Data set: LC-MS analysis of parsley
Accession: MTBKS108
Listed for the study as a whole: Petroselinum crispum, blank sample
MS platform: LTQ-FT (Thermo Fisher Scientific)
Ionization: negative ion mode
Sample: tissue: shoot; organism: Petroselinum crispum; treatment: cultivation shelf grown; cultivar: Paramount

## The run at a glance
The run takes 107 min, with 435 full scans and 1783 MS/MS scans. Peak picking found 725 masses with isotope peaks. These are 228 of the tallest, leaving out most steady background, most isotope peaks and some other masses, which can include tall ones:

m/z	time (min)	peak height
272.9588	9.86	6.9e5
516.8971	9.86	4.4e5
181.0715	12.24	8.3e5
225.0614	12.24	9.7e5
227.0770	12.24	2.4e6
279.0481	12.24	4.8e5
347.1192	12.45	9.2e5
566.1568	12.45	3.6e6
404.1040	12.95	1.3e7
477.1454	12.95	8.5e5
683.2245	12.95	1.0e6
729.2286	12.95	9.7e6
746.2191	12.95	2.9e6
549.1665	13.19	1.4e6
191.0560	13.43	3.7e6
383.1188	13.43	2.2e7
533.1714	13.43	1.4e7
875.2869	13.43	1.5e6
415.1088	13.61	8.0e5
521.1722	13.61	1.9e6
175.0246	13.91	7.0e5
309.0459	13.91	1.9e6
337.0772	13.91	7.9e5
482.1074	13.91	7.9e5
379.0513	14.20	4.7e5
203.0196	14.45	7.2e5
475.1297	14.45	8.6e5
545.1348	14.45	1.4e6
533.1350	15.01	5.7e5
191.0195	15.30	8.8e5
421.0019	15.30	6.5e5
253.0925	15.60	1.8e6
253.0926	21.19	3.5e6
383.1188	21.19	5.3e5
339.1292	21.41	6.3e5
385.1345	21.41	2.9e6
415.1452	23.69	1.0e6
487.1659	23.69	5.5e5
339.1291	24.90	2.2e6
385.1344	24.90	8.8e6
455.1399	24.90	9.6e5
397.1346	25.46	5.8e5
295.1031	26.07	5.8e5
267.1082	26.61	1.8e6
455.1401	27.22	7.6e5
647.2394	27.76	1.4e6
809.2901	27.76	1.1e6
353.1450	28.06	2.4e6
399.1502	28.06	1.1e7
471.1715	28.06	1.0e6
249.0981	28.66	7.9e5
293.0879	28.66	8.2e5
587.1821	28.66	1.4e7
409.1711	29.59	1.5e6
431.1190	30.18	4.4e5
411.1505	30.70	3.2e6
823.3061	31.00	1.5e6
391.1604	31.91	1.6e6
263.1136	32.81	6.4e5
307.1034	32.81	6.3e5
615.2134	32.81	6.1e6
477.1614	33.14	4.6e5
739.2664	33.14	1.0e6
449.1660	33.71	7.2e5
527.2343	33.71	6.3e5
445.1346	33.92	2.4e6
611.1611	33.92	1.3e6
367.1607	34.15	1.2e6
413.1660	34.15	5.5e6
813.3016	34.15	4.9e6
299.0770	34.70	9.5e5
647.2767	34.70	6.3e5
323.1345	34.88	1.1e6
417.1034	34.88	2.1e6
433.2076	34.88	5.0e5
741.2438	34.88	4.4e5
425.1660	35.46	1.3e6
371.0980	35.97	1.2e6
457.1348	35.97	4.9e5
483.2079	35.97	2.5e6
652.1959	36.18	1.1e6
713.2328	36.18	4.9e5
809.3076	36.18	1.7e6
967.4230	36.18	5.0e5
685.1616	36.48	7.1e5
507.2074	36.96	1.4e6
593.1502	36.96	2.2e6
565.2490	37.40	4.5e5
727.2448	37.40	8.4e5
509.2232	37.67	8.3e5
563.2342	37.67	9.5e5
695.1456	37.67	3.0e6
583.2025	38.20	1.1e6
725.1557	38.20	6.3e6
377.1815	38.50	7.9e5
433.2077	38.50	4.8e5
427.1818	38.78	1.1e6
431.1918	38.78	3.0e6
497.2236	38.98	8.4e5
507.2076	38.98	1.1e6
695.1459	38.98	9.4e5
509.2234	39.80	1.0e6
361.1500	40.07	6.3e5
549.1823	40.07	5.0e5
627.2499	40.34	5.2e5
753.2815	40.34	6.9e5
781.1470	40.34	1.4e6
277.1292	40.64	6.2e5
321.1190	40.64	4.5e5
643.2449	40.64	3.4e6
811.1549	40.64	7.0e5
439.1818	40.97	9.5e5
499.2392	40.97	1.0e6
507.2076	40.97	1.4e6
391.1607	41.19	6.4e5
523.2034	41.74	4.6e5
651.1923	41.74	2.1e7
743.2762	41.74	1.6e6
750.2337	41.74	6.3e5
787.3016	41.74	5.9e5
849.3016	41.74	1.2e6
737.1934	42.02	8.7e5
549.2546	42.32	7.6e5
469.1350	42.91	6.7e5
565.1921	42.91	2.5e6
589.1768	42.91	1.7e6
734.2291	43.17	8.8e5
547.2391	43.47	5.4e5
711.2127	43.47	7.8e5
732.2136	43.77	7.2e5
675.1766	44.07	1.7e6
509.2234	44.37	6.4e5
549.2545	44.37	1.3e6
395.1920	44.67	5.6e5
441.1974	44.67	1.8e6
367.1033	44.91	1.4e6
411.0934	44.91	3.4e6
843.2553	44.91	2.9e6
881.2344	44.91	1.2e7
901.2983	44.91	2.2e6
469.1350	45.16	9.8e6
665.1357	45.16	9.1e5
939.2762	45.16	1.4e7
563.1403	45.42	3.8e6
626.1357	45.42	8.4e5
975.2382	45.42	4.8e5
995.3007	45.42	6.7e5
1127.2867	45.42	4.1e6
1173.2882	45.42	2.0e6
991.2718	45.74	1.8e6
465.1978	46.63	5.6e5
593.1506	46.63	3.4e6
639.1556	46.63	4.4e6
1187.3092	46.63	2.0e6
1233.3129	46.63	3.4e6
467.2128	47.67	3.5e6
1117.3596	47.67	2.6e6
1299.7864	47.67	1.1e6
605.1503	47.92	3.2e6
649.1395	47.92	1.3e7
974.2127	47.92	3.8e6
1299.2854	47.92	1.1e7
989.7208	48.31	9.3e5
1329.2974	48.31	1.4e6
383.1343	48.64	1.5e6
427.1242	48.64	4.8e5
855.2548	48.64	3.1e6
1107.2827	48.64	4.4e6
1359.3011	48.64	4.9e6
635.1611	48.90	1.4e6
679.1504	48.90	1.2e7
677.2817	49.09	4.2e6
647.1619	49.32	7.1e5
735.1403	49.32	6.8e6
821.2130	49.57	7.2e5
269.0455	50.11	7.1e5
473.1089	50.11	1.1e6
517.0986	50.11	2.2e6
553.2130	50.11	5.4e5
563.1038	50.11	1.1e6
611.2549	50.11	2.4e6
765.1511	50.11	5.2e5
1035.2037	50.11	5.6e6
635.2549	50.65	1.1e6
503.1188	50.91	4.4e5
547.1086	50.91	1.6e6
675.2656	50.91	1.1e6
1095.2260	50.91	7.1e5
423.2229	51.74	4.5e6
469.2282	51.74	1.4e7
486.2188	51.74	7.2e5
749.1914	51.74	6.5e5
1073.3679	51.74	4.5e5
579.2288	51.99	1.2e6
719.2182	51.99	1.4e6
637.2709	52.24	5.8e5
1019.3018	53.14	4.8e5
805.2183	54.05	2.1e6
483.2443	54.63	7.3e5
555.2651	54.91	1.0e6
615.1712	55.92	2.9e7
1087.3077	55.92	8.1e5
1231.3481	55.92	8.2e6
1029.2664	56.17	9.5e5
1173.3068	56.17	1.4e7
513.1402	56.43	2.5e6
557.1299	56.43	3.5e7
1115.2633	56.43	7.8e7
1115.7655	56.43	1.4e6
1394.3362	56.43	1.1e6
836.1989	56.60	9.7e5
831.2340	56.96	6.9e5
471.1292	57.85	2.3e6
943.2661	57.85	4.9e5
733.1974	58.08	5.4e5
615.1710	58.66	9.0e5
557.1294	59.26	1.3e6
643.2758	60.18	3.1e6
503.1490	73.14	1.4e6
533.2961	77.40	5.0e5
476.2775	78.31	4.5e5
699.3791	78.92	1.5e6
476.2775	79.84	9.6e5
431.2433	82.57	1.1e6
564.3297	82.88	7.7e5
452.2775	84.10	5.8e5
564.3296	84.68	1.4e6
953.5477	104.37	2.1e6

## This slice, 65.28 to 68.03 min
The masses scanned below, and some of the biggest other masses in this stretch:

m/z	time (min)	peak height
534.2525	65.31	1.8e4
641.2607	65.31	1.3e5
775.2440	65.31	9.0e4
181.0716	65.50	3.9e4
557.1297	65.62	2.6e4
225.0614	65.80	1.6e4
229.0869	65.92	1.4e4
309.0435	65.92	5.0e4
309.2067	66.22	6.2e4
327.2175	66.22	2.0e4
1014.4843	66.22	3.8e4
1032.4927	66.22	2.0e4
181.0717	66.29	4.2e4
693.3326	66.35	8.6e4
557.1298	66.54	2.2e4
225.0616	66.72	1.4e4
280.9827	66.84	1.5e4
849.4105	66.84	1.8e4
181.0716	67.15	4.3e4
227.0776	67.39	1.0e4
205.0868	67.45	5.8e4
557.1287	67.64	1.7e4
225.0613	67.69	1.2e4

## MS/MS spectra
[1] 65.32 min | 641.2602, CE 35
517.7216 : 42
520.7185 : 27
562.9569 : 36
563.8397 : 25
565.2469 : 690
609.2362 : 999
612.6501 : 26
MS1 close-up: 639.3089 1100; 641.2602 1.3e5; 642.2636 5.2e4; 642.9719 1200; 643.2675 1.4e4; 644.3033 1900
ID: Mass differences fit CH4O to 609.2362. Tentative formulas, best first: C34H41O12-, score 0.74. Top candidate: [M-H]- of C34H42O12. Under C34H41O12-: assigned ions: 609.2362 C33H37O11-, 565.2469 C32H37O9-.

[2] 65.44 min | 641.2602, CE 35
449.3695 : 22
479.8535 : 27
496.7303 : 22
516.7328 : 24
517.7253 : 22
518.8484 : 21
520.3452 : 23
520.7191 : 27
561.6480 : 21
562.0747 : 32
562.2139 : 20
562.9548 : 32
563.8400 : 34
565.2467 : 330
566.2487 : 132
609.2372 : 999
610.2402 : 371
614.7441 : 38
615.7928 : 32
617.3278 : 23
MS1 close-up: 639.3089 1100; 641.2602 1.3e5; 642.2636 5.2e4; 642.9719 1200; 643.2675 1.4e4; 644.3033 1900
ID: Ion formula probably C34H41O12-.

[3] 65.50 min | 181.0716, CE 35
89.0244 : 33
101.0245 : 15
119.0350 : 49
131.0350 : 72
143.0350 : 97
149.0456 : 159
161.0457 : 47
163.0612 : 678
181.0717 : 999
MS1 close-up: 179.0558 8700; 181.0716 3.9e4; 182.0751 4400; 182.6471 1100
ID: Likely Mannitol, OCC(O)C(O)C(O)C(O)CO or a close isomer (C6H14O6, [M-H]-). (p = 0.89). Likely class: Organooxygen compounds.
Annotated peaks:
181.0717 precursor
163.0612 C6H11O5- (loss of H2O)
149.0456 C5H9O5- (loss of CH4O)
131.0350 C5H7O4-
119.0350 C4H7O4- (loss of C2H6O2)
89.0244 C3H5O3- (loss of C3H8O3)

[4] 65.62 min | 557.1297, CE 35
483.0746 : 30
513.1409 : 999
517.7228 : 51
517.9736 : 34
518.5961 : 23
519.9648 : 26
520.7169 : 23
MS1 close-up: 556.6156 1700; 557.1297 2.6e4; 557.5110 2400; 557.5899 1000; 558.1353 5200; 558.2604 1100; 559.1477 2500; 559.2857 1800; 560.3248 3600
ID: Mass differences fit CO2 to 513.1409. Tentative formulas, best first: C27H25O13-, score 0.47.

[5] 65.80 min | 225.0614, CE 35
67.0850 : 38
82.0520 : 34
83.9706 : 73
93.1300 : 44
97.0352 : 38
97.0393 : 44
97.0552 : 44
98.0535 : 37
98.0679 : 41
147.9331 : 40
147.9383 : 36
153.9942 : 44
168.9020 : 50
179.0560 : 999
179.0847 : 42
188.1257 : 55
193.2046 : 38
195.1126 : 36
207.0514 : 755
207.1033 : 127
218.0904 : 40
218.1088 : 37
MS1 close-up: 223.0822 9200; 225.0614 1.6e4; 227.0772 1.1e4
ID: Composition C7H13O8-; not identified further. (p = 0.97).
Annotated peaks:
207.0514 C7H11O7- (loss of H2O)
179.0560 C6H11O6- (loss of CH2O2)

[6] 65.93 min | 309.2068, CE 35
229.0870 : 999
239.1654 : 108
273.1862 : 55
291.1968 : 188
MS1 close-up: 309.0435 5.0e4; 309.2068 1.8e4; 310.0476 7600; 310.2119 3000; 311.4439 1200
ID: Ion formula probably C18H29O4-. Some main peaks are unassigned, so the spectrum may be mixed. The spectrum may be mixed.

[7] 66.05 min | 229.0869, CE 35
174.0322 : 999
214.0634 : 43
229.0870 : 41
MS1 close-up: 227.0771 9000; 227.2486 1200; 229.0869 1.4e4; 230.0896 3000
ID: Ion C14H13O3-, likely [M-H]- of C14H14O3; structure open. (p = 0.98). Likely class: Coumarins and derivatives.
Annotated peaks:
229.0870 precursor
174.0322 C10H6O3-•
Possible structures for C14H14O3 [M-H]- (probability):
7-Hydroxy-3-prenylcoumarin, CC(C)=CCc1cc2ccc(O)cc2oc1=O (0.12)
Demethylsuberosin, CC(C)=CCc1cc2ccc(=O)oc2cc1O (0.11)
6-hydroxy-8-(3-methylbut-2-enyl)chromen-2-one, CC(C)=CCc1cc(O)cc2ccc(=O)oc12 (0.05)
none of these (0.72)

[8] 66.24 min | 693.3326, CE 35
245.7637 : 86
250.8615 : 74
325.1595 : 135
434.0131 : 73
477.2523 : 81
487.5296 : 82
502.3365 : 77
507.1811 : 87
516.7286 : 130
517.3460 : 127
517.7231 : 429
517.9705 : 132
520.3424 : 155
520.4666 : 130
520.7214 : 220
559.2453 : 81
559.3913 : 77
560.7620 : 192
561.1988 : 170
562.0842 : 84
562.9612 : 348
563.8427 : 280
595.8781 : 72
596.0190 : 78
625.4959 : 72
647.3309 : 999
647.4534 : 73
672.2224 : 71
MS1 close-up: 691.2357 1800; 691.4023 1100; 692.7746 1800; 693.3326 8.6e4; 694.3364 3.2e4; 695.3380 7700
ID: Ion formula probably C32H53O16-. Some main peaks are unassigned, so the spectrum may be mixed.

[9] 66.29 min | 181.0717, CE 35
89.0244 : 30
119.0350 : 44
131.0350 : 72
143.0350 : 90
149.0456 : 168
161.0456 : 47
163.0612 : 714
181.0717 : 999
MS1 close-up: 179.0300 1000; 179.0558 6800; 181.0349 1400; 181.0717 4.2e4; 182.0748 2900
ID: Likely Mannitol, OCC(O)C(O)C(O)C(O)CO or a close isomer (C6H14O6, [M-H]-). (p = 0.89).
Annotated peaks:
181.0717 precursor
163.0612 C6H11O5- (loss of H2O)
149.0456 C5H9O5- (loss of CH4O)
131.0350 C5H7O4-
119.0350 C4H7O4- (loss of C2H6O2)
89.0244 C3H5O3- (loss of C3H8O3)

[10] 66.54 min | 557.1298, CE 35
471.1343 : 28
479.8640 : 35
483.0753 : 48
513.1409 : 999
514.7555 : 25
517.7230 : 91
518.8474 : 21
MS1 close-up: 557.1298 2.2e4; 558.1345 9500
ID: Ion formula probably C27H25O13-. (p = 0.57).
Annotated peaks:
513.1409 C26H25O11- (loss of CO2)

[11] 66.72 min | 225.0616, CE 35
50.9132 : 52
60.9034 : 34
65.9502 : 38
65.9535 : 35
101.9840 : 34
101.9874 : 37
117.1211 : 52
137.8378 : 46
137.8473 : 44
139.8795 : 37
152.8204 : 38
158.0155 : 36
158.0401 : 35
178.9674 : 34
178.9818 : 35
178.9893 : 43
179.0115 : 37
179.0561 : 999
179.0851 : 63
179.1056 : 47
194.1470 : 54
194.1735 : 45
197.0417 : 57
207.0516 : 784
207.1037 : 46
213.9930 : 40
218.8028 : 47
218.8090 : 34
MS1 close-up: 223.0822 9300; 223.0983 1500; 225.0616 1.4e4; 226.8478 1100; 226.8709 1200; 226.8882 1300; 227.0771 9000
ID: Composition C7H13O8-; not identified further. (p = 0.99).
Annotated peaks:
207.0516 C7H11O7- (loss of H2O)
179.0561 C6H11O6- (loss of CH2O2)

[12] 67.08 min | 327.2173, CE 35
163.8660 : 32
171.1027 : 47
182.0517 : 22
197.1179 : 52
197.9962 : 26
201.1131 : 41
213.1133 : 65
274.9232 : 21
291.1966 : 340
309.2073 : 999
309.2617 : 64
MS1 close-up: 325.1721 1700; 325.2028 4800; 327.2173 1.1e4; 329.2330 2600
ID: Ion C18H31O5-, likely [M-H]- of C18H32O5; structure open. (p = 0.95).
Annotated peaks:
309.2073 C18H29O4- (loss of H2O)
291.1966 C18H27O3- (loss of 2 H2O)
213.1133 C11H17O4-
201.1131 C10H17O4-
197.1179 C11H17O3-
171.1027 C9H15O3-

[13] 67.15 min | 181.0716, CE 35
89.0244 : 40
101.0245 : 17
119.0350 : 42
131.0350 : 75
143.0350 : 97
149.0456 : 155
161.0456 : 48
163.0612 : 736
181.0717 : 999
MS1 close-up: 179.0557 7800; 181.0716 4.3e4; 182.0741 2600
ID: Likely Mannitol, OCC(O)C(O)C(O)C(O)CO or a close isomer (C6H14O6, [M-H]-). (p = 0.89). Likely class: Organooxygen compounds.
Annotated peaks:
181.0717 precursor
163.0612 C6H11O5- (loss of H2O)
149.0456 C5H9O5- (loss of CH4O)
131.0350 C5H7O4-
119.0350 C4H7O4- (loss of C2H6O2)
89.0244 C3H5O3- (loss of C3H8O3)

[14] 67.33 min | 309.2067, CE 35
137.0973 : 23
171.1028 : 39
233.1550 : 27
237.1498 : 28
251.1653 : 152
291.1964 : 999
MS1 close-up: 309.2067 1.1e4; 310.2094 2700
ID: This mass peaks at the same time as that of scan 12, and together they fit one molecule, C18H32O5, as [M-H]- there and [M-H-H2O]- here. So this ion is probably C18H29O4-.
Annotated peaks:
291.1964 C18H27O3- (loss of H2O)
251.1653 C15H23O3- (loss of C3H6O)

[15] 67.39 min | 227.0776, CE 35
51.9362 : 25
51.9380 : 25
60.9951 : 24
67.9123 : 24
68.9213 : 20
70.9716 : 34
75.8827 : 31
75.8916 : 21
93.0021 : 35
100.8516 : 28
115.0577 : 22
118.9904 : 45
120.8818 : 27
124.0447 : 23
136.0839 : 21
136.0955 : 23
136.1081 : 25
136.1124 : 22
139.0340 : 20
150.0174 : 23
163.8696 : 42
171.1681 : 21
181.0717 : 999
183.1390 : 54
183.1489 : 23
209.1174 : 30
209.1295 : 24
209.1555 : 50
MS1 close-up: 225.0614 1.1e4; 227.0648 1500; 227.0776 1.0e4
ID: Ion formula probably C7H15O8-. Another ion of the same compound would help confirm this. (p = 0.58).
Annotated peaks:
181.0717 C6H13O6- (loss of CH2O2)

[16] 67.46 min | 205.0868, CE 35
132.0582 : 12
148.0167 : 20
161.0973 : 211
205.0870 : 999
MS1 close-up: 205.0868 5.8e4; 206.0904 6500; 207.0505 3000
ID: Ion C12H13O3-, likely [M-H]- of C12H14O3; structure open. (p = 0.89).
Annotated peaks:
205.0870 precursor
161.0973 C11H13O- (loss of CO2)

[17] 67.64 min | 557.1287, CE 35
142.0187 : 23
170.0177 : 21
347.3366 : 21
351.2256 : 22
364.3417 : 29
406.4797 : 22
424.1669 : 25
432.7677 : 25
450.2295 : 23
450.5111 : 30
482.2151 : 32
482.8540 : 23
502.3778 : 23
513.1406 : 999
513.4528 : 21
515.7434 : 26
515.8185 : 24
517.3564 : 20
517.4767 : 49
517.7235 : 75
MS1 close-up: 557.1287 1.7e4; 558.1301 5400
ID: Mass differences fit CO2 to 513.1406. Tentative formulas, best first: C27H25O13-, score 0.55. Top candidate: [M-H]- of C27H26O13.

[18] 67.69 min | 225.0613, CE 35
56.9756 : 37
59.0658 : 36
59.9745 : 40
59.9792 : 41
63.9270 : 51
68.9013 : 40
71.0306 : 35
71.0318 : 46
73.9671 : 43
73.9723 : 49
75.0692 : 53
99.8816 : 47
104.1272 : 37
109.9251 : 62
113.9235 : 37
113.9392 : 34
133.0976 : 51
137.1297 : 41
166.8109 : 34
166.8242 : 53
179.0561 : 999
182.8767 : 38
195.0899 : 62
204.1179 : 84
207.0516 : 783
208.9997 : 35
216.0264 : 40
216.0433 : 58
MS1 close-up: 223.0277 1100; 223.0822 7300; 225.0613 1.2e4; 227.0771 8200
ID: Composition C7H13O8-; not identified further. (p = 0.99).
Annotated peaks:
207.0516 C7H11O7- (loss of H2O)
179.0561 C6H11O6- (loss of CH2O2)

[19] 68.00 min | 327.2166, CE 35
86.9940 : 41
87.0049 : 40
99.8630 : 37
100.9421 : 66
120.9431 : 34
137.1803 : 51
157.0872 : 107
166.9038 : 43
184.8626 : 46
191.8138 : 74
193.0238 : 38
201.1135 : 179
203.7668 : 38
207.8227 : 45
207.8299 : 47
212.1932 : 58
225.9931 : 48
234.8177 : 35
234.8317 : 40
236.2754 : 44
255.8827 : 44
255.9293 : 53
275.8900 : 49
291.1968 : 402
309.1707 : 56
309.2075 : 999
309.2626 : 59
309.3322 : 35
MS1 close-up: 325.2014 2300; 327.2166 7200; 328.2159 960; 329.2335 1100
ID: Ion C18H31O5-, likely [M-H]- of C18H32O5; structure open. (p = 0.82).
Annotated peaks:
309.2075 C18H29O4- (loss of H2O)
291.1968 C18H27O3- (loss of 2 H2O)
201.1135 C10H17O4-
157.0872 C8H13O3-

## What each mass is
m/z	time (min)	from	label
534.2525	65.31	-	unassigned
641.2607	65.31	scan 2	tentatively C34H41O12-
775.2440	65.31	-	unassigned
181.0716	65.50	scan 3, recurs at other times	likely Mannitol or an isomer, C6H14O6 [M-H]- (perhaps background, or a peak's tail)
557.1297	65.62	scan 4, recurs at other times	unassigned (perhaps background, or a peak's tail)
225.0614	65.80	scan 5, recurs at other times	C7H13O8- (perhaps background, or a peak's tail)
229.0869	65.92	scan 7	probably C14H14O3 [M-H]-
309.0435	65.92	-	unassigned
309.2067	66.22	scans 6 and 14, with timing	probably [M-H-H2O]- of the molecule that gives 327.2175 (C18H32O5)
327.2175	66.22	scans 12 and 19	probably C18H32O5 [M-H]-
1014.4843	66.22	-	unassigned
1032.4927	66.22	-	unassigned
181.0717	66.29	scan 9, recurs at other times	likely Mannitol or an isomer, C6H14O6 [M-H]- (perhaps background, or a peak's tail)
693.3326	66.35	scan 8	tentatively C32H53O16- (the spectrum may be mixed)
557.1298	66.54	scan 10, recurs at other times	tentatively C27H25O13- (perhaps background, or a peak's tail)
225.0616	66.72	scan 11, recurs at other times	C7H13O8- (perhaps background, or a peak's tail)
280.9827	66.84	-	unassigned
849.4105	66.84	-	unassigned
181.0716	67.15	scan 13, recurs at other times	likely Mannitol or an isomer, C6H14O6 [M-H]- (perhaps background, or a peak's tail)
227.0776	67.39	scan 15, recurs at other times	tentatively C7H15O8- (perhaps background, or a peak's tail)
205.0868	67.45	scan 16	probably C12H14O3 [M-H]-
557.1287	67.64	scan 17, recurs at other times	unassigned (perhaps background, or a peak's tail)
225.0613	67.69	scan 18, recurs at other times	C7H13O8- (perhaps background, or a peak's tail)

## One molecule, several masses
- At 66.22 min, 2 masses probably come from one molecule, C18H32O5: 327.2175 [M-H]- and 309.2067 [M-H-H2O]-.